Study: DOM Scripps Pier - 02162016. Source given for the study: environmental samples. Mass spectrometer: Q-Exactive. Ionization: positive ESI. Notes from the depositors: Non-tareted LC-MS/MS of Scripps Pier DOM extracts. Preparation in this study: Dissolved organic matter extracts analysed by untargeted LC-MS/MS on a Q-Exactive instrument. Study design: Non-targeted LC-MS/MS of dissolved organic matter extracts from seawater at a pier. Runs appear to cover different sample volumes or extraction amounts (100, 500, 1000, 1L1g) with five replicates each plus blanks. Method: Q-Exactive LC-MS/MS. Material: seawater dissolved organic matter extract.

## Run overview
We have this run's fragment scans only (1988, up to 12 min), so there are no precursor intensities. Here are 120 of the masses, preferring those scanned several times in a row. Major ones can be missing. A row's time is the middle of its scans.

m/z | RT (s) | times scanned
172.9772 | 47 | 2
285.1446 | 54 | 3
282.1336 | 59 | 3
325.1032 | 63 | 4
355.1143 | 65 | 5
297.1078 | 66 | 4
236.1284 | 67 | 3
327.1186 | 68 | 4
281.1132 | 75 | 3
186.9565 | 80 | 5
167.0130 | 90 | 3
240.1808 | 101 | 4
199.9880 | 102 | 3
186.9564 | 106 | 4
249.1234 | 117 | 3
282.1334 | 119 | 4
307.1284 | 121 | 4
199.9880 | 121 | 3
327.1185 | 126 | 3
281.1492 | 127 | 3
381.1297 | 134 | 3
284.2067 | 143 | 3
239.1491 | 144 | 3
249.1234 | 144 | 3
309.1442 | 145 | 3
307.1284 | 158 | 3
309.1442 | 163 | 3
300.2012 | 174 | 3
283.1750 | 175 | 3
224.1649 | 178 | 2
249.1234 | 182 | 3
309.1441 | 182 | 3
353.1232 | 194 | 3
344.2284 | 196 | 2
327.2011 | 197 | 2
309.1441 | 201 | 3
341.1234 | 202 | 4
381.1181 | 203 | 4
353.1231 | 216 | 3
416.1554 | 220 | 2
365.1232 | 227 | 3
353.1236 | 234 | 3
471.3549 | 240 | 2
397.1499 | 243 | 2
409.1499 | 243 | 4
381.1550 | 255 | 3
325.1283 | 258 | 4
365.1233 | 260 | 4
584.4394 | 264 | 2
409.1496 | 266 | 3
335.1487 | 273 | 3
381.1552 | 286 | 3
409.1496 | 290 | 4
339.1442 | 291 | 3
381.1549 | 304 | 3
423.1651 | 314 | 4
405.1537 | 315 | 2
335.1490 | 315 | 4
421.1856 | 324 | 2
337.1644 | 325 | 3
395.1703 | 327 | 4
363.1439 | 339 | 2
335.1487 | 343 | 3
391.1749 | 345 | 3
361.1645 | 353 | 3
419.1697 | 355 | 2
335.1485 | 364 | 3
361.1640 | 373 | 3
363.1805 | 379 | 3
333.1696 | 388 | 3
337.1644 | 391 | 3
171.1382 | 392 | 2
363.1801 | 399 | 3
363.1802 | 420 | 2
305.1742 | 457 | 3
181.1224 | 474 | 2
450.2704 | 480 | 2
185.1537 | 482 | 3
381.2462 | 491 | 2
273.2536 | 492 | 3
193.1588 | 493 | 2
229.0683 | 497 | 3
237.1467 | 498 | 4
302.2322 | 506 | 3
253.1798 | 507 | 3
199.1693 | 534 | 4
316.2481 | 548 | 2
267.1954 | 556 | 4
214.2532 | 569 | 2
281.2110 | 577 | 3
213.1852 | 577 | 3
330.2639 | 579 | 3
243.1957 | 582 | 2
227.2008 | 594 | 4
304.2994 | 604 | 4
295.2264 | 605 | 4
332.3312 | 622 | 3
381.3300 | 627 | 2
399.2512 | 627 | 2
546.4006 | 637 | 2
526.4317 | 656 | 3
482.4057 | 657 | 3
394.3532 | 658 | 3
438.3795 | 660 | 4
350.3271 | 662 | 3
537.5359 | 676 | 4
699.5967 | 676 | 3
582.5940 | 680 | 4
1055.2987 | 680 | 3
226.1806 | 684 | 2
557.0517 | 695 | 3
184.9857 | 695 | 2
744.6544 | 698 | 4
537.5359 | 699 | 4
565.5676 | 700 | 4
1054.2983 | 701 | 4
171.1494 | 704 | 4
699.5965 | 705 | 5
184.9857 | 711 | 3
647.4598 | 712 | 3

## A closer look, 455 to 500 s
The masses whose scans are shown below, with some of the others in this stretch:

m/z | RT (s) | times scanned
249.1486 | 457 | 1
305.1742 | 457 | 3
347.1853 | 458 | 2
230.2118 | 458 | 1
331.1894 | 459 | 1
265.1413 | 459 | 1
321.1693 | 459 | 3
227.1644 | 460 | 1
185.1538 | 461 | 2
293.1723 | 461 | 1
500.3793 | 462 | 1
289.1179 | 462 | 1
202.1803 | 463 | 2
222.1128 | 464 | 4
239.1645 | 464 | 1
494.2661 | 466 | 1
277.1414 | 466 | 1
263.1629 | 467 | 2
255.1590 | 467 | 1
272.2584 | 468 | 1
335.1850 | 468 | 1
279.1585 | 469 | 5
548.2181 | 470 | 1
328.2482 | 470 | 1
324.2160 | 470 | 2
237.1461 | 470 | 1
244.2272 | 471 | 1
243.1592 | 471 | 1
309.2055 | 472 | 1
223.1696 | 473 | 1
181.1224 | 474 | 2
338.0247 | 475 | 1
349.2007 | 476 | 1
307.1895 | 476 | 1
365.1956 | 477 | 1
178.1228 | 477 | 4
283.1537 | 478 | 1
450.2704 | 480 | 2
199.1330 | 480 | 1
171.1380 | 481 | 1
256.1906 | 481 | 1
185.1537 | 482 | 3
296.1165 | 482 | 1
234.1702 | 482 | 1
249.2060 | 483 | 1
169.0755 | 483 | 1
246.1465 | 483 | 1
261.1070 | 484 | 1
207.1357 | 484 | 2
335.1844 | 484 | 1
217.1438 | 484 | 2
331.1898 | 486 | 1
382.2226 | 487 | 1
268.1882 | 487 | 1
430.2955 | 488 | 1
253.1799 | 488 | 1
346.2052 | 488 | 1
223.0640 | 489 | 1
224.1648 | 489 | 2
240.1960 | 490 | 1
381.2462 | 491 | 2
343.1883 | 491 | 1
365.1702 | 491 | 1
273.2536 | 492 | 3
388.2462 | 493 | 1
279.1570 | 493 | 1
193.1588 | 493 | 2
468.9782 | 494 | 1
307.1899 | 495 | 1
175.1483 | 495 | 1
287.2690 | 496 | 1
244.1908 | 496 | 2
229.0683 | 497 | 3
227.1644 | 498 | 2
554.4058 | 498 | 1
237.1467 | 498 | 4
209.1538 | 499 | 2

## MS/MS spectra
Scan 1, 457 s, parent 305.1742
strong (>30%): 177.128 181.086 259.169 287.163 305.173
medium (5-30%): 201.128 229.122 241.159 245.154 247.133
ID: Mass differences fit H2O to 287.163, CH2O2 to 259.169, C2H4O2 to 245.154, CH2O2 + H2O to 241.159. No confident formula. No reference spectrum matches.

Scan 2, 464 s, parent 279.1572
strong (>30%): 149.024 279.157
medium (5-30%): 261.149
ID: Tentative formulas, best first: C10H24N4O3P+, score 0.26; C14H24NaO4+, score 0.11. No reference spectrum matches.

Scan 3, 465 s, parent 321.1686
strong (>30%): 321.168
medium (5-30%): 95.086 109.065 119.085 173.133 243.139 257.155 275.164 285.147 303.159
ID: Mass differences fit H2O to 303.159, 2 H2O to 285.147, CH2O2 to 275.164. Tentative formulas, best first: C18H25O5+, score 0.90. Top candidate: [M+H]+ of C18H24O5. Assuming C18H25O5+: assigned product ions: 303.159 C18H23O4+, 275.164 C17H23O3+, 257.155 C17H21O2+, 243.139 C16H19O2+, 173.133 C13H17+, 119.085 C9H11+, 109.065 C7H9O+, 95.086 C7H11+. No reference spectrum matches. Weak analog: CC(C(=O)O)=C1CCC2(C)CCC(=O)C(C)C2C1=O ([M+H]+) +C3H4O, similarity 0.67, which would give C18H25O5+.

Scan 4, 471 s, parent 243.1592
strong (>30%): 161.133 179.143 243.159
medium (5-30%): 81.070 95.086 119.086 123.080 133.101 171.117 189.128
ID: Ion C13H23O4+, likely [M+H]+ of C13H22O4; structure open. (p = 0.97).
Peak assignments:
  m/z 243.159 C13H23O4+ (precursor)
  m/z 189.128 C13H17O+ (3 H2O lost)
  m/z 179.143 C12H19O+ (CH2O2 + H2O lost)
  m/z 171.117 C13H15+
  m/z 161.133 C12H17+
  m/z 133.101 C10H13+
  m/z 123.080 C8H11O+
  m/z 119.086 C9H11+
  m/z 95.086 C7H11+
  m/z 81.070 C6H9+

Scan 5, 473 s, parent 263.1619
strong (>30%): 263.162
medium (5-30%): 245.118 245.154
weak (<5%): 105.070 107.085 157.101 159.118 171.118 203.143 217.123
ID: The ion is C14H24NaO3+. This ion alone may not settle the call.

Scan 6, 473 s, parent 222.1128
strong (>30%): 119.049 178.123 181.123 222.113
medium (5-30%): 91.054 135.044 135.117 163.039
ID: The ion is C12H16NO3+. (p = 0.97).
Peak assignments:
  m/z 222.113 C12H16NO3+ (precursor)
  m/z 178.123 C11H16NO+ (CO2 lost)
  m/z 163.039 C9H7O3+ (C3H9N lost)
  m/z 135.117 C10H15+ (C2HNO3 lost)
  m/z 135.044 C8H7O2+ (C4H9NO lost)
  m/z 119.049 C8H7O+
  m/z 91.054 C7H7+

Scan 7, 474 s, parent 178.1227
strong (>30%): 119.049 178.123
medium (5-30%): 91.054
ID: The ion is C11H16NO+. (p = 1.00).
Peak assignments:
  m/z 178.123 C11H16NO+ (precursor)
  m/z 119.049 C8H7O+ (C3H9N lost)
  m/z 91.054 C7H7+ (C4H9NO lost)

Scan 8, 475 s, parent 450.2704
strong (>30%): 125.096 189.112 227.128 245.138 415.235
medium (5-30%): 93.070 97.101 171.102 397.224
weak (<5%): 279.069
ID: Tentative composition C21H40NO9+.
Peak assignments:
  m/z 397.224 C21H33O7+ (2 H2O + NH3 lost)
  m/z 245.138 C12H21O5+
  m/z 227.128 C12H19O4+
  m/z 189.112 C9H17O4+
  m/z 171.102 C9H15O3+
  m/z 125.096 C8H13O+
  m/z 97.101 C7H13+
  m/z 93.070 C7H9+

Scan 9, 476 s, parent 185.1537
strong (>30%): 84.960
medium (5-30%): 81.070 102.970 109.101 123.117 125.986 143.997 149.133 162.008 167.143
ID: Ion C11H21O2+, likely [M+H]+ of C11H20O2; structure open. Much of the strong signal is not assigned to this ion.

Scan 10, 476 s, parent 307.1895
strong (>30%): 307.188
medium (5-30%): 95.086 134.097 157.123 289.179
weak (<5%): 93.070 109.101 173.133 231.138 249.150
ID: Mass differences fit H2O to 289.179. Small ions: 173.133 C13H17+, 157.123 C9H17O2+, 134.097 C9H12N+, 109.101 C8H13+, 95.086 C7H11+, 93.070 C7H9+. No confident formula. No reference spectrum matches.

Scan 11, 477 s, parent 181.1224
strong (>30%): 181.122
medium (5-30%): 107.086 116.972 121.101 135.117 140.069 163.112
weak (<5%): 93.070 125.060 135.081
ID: Likely Dihydroactinidiolide, CC1(C)CCCC2(C)OC(=O)C=C12 (C11H16O2, [M+H]+). (p = 0.84).
Possible structures for C11H16O2 [M+H]+ (probability):
  Dihydroactinidiolide, CC1(C)CCCC2(C)OC(=O)C=C12 0.84
  not listed 0.16
Peak assignments:
  m/z 181.122 C11H17O2+ (precursor)
  m/z 163.112 C11H15O+ (H2O lost)
  m/z 135.117 C10H15+ (CH2O2 lost)
  m/z 135.081 C9H11O+ (C2H6O lost)
  m/z 125.060 C7H9O2+ (C4H8 lost)
  m/z 121.101 C9H13+ (C2H4O2 lost)
  m/z 107.086 C8H11+ (C3H6O2 lost)
  m/z 93.070 C7H9+ (C4H8O2 lost)

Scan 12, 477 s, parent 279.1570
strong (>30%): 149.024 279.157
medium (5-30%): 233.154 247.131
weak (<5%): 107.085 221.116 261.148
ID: Tentative composition C14H24NaO4+.

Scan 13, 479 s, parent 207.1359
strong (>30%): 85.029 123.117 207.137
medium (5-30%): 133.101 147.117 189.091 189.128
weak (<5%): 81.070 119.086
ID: Elutes with scan 9, and together they fit one molecule, C11H20O2, as [M+H]+ there and [M+Na]+ here. That would make the ion C11H20NaO2+.
Peak assignments:
  m/z 207.137 C11H20NaO2+ (precursor)
  m/z 147.117 C11H15+
  m/z 133.101 C10H13+
  m/z 123.117 C9H15+ (C2H5NaO2 lost)
  m/z 119.086 C9H11+
  m/z 85.029 C4H5O2+
  m/z 81.070 C6H9+

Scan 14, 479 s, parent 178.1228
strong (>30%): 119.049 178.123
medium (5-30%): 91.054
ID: The ion is C11H16NO+. (p = 1.00).
Peak assignments:
  m/z 178.123 C11H16NO+ (precursor)
  m/z 119.049 C8H7O+ (C3H9N lost)
  m/z 91.054 C7H7+ (C4H9NO lost)

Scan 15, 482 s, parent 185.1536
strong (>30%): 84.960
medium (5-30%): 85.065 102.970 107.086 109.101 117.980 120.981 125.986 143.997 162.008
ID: Ion C11H21O2+, likely [M+H]+ of C11H20O2; structure open. Much of the strong signal is not assigned to this ion.

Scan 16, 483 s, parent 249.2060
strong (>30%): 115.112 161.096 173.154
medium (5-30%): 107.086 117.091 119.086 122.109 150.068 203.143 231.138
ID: Ion C13H29O4+, likely [M+H]+ of C13H28O4; structure open. This scan alone may not settle the call. (p = 0.70).
Peak assignments:
  m/z 173.154 C10H21O2+ (C3H8O2 lost)
  m/z 119.086 C9H11+
  m/z 117.091 C6H13O2+
  m/z 115.112 C7H15O+
  m/z 107.086 C8H11+

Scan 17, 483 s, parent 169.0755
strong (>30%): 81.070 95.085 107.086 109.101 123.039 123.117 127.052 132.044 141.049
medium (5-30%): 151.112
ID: No confident formula. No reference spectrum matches.

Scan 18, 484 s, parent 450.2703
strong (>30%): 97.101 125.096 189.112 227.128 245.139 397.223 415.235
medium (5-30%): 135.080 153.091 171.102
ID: Tentative composition C21H40NO9+.
Peak assignments:
  m/z 415.235 C21H35O8+ (H2O + NH3 lost)
  m/z 397.223 C21H33O7+ (2 H2O + NH3 lost)
  m/z 245.139 C12H21O5+
  m/z 227.128 C12H19O4+
  m/z 189.112 C9H17O4+
  m/z 171.102 C9H15O3+
  m/z 153.091 C9H13O2+
  m/z 135.080 C9H11O+
  m/z 125.096 C8H13O+
  m/z 97.101 C7H13+

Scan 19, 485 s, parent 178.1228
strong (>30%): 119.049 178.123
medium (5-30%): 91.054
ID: The ion is C11H16NO+. (p = 1.00).
Possible structures for C11H16NO [M]+ (probability):
  trimethyl(phenacyl)azanium, C[N+](C)(C)CC(=O)c1ccccc1 0.28
  (2-formylphenyl)methyl-trimethylazanium, C[N+](C)(C)Cc1ccccc1C=O 0.18
  [(E)-2-(4-hydroxyphenyl)ethenyl]-trimethylazanium, C[N+](C)(C)C=Cc1ccc(O)cc1 0.13
  trimethyl-(4-methylbenzoyl)azanium, Cc1ccc(C(=O)[N+](C)(C)C)cc1 0.05
  not listed 0.36
Peak assignments:
  m/z 178.123 C11H16NO+ (precursor)
  m/z 119.049 C8H7O+ (C3H9N lost)
  m/z 91.054 C7H7+ (C4H9NO lost)

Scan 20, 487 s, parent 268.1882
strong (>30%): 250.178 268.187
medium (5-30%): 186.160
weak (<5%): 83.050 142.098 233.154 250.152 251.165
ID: Mass differences fit H2O to 250.178. No confident formula. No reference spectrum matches.

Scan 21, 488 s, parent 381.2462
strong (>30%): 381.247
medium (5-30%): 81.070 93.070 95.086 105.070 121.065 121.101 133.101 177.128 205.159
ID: Tentative formulas, best first: C22H37O3S+, score 0.54. Assuming C22H37O3S+: assigned product ions: 205.159 C14H21O+, 177.128 C12H17O+, 133.101 C10H13+, 121.101 C9H13+, 121.065 C8H9O+, 105.070 C8H9+, 95.086 C7H11+, 93.070 C7H9+, 81.070 C6H9+. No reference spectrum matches.

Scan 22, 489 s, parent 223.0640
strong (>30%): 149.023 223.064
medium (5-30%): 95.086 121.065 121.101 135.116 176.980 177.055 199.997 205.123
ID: Small ions: 121.065 C8H9O+, 95.086 C7H11+. No confident formula. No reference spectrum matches.

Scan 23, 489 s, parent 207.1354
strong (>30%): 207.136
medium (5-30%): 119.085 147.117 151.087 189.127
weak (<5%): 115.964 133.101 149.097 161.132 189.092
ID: This mass peaks at the same time as that of scan 9, and together they fit one molecule, C11H20O2, as [M+H]+ there and [M+Na]+ here. That would make the ion C11H20NaO2+.
Peak assignments:
  m/z 207.136 C11H20NaO2+ (precursor)
  m/z 147.117 C11H15+
  m/z 133.101 C10H13+
  m/z 119.085 C9H11+

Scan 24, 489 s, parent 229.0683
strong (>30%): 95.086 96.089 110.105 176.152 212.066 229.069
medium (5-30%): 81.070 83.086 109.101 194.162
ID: Tentative composition C14H13OS+.

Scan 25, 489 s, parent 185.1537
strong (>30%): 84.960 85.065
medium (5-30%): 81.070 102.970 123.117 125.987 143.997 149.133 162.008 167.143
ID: The ion is C11H21O2+. Possibly formed in the source. Much of the strong signal is not assigned to this ion.

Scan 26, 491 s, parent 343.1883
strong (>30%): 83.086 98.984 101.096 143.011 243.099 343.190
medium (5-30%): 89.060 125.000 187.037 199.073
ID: [M+H]+ of C14H31O7P; best candidate, uncertain: bis(2-butoxyethyl) 2-hydroxyethyl phosphate, CCCCOCCOP(=O)(OCCO)OCCOCCCC. (p = 0.63). Class: Organic phosphoric acids and derivatives.
Possible structures for C14H31O7P [M+H]+ (probability):
  bis(2-butoxyethyl) 2-hydroxyethyl phosphate, CCCCOCCOP(=O)(OCCO)OCCOCCCC 0.63
  CCCCOCCOCCOP(=O)(O)OCCOCCCC (in silico) 0.05
  not listed 0.32
Peak assignments:
  m/z 343.190 C14H32O7P+ (precursor)
  m/z 243.099 C8H20O6P+
  m/z 199.073 C6H16O5P+
  m/z 187.037 C4H12O6P+
  m/z 143.011 C2H8O5P+
  m/z 125.000 C2H6O4P+
  m/z 101.096 C6H13O+
  m/z 98.984 H4O4P+
  m/z 89.060 C4H9O2+
  m/z 83.086 C6H11+

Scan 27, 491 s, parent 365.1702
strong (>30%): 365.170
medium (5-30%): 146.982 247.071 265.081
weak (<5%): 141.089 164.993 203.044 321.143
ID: Appears at about the same time as scan 26, and together they fit one molecule, C14H31O7P, as [M+H]+ there and [M+Na]+ here. Likely bis(2-butoxyethyl) 2-hydroxyethyl phosphate, CCCCOCCOP(=O)(OCCO)OCCOCCCC (C14H31O7P, [M+Na]+). (p = 0.74). Class: Organic phosphoric acids and derivatives.
Possible structures for C14H31O7P [M+Na]+ (probability):
  bis(2-butoxyethyl) 2-hydroxyethyl phosphate, CCCCOCCOP(=O)(OCCO)OCCOCCCC 0.74
  not listed 0.26
Peak assignments:
  m/z 365.170 C14H31NaO7P+ (precursor)
  m/z 321.143 C12H27NaO6P+ (C2H4O lost)
  m/z 265.081 C8H19NaO6P+
  m/z 247.071 C8H17NaO5P+
  m/z 203.044 C6H13NaO4P+
  m/z 164.993 C2H7NaO5P+
  m/z 146.982 C2H5NaO4P+
  m/z 141.089 C6H14NaO2+

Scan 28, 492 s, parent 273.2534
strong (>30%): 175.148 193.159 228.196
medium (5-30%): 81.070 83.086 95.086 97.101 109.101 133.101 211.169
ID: Mass differences fit C2H7N to 228.196. Small ions: 109.101 C8H13+, 97.101 C7H13+, 95.086 C7H11+, 83.086 C6H11+. Tentative formulas, best first: C15H33N2O2+, score 0.09. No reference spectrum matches.

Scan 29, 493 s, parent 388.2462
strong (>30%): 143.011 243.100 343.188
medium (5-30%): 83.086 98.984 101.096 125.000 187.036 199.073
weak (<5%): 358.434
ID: Ion C16H39NO7P+, likely [M+NH4]+ of C16H35O7P; structure open. (p = 0.83). Class: Organic phosphoric acids and derivatives.
Possible structures for C16H35O7P [M+NH4]+ (probability):
  CCCCOCCOP(=O)(OCCOCC)OCCOCCCC (in silico) 0.10
  not listed 0.90
Peak assignments:
  m/z 343.188 C14H32O7P+ (C2H7N lost)
  m/z 243.100 C8H20O6P+
  m/z 199.073 C6H16O5P+
  m/z 187.036 C4H12O6P+
  m/z 143.011 C2H8O5P+
  m/z 125.000 C2H6O4P+
  m/z 101.096 C6H13O+
  m/z 98.984 H4O4P+
  m/z 83.086 C6H11+

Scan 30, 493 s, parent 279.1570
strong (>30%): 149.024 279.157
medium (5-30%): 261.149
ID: Tentative composition C14H24NaO4+. This ion alone may not settle the call.

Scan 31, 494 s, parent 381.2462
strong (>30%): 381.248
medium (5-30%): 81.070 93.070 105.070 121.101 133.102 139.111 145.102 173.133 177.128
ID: Small ions: 173.133 C13H17+, 145.102 C11H13+, 133.102 C10H13+, 121.101 C9H13+, 105.070 C8H9+, 93.070 C7H9+, 81.070 C6H9+. Tentative formulas, best first: C22H37O3S+, score 0.49. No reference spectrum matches.

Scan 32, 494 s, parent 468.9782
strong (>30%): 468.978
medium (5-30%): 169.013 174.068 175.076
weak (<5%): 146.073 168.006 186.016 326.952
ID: Tentative formulas, best first: C15H11NaO14P+, score 0.21. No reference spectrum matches.

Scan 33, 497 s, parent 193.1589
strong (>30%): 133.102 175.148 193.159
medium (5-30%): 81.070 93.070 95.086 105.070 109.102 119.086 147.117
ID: The ion is C13H21O+. (p = 1.00).
Peak assignments:
  m/z 193.159 C13H21O+ (precursor)
  m/z 175.148 C13H19+ (H2O lost)
  m/z 147.117 C11H15+ (C2H6O lost)
  m/z 133.102 C10H13+ (C3H8O lost)
  m/z 119.086 C9H11+ (C4H10O lost)
  m/z 109.102 C8H13+ (C5H8O lost)
  m/z 105.070 C8H9+ (C5H12O lost)
  m/z 95.086 C7H11+ (C6H10O lost)
  m/z 93.070 C7H9+
  m/z 81.070 C6H9+

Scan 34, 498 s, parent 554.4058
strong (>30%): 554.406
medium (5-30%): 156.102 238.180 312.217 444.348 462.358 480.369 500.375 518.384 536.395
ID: Ion C31H56NO7+, likely [M+H]+ of C31H55NO7; structure open. (p = 0.89).
Peak assignments:
  m/z 554.406 C31H56NO7+ (precursor)
  m/z 536.395 C31H54NO6+ (H2O lost)
  m/z 518.384 C31H52NO5+ (2 H2O lost)
  m/z 500.375 C31H50NO4+ (3 H2O lost)
  m/z 480.369 C28H50NO5+ (C3H6O2 lost)
  m/z 462.358 C28H48NO4+ (C3H8O3 lost)
  m/z 444.348 C28H46NO3+
  m/z 312.217 C17H30NO4+
  m/z 238.180 C14H24NO2+
  m/z 156.102 C8H14NO2+

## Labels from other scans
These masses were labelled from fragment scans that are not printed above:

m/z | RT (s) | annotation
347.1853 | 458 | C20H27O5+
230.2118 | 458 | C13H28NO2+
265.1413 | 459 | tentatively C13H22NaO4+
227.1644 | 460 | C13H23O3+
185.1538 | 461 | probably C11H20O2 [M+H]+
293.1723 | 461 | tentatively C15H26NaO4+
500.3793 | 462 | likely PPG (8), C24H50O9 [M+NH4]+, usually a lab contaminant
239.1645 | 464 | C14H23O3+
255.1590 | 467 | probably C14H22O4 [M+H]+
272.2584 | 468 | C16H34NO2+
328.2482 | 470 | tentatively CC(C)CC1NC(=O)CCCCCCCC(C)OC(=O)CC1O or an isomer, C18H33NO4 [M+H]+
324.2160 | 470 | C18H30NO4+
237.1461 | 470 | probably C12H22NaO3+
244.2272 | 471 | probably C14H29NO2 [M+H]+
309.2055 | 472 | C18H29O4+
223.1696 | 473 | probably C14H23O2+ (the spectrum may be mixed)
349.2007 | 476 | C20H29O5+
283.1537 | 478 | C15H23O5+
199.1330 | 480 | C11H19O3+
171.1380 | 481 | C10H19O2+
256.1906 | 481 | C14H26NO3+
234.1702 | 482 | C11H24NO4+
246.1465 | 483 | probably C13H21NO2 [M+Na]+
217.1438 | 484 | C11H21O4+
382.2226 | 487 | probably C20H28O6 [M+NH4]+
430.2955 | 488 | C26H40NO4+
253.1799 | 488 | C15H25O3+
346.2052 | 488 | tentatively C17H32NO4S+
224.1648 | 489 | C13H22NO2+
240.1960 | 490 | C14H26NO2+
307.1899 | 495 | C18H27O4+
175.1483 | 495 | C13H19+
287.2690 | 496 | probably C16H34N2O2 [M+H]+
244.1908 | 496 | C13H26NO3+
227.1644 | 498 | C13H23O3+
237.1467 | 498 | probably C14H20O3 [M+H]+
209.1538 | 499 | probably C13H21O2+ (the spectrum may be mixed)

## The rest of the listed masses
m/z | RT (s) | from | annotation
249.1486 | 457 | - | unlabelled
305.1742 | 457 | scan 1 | unlabelled
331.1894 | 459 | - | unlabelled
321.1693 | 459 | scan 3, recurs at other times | unlabelled (perhaps background, or a peak's tail)
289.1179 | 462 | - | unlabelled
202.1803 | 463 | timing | probably [M+NH4]+ of the molecule that gives 185.1538 (C11H20O2)
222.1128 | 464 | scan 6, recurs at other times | C12H16NO3+ (perhaps background, or a peak's tail)
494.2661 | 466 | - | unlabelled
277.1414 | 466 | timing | probably [M+Na]+ of the molecule that gives 255.1590 (C14H22O4)
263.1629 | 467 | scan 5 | probably C14H24NaO3+
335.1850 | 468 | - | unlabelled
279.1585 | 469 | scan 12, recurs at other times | tentatively C14H24NaO4+ (perhaps background, or a peak's tail)
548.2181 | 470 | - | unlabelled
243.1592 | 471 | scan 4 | probably C13H22O4 [M+H]+
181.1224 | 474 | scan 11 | likely Dihydroactinidiolide, C11H16O2 [M+H]+
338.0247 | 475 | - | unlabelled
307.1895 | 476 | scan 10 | unlabelled
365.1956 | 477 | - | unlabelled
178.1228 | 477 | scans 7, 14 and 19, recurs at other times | C11H16NO+ (perhaps background, or a peak's tail)
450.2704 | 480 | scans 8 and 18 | tentatively C21H40NO9+
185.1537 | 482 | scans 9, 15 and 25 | probably C11H20O2 [M+H]+ (the spectrum may be mixed)
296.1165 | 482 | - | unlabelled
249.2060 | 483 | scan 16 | probably C13H28O4 [M+H]+
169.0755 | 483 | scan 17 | unlabelled
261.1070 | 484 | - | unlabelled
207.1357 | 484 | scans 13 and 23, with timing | probably [M+Na]+ of the molecule that gives 185.1537 (C11H20O2)
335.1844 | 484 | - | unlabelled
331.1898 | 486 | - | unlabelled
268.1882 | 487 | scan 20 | unlabelled
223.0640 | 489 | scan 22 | unlabelled
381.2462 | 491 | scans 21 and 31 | unlabelled
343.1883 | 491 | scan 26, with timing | probably [M+H]+ of the molecule that gives 365.1702 (likely bis(2-butoxyethyl) 2-hydroxyethyl phosphate), usually a lab contaminant
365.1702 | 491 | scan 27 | likely bis(2-butoxyethyl) 2-hydroxyethyl phosphate, C14H31O7P [M+Na]+, usually a lab contaminant
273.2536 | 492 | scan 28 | unlabelled
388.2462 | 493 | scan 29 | probably C16H35O7P [M+NH4]+
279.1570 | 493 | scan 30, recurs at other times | tentatively C14H24NaO4+ (perhaps background, or a peak's tail)
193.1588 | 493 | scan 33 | C13H21O+
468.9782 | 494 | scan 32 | unlabelled
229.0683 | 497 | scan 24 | tentatively C14H13OS+
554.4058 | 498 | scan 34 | probably C31H55NO7 [M+H]+

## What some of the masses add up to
- At 461 s, 2 masses probably come from one molecule, C11H20O2: 185.1538 [M+H]+ and 202.1803 [M+NH4]+.
- At 467 s, 2 masses probably come from one molecule, C14H22O4: 255.1590 [M+H]+ and 277.1414 [M+Na]+.
- At 482 s, 2 masses probably come from one molecule, C11H20O2: 185.1537 [M+H]+ and 207.1357 [M+Na]+.
- At 491 s, 2 masses probably come from one molecule, likely bis(2-butoxyethyl) 2-hydroxyethyl phosphate (C14H31O7P), usually a lab contaminant: 365.1702 [M+Na]+ and 343.1883 [M+H]+.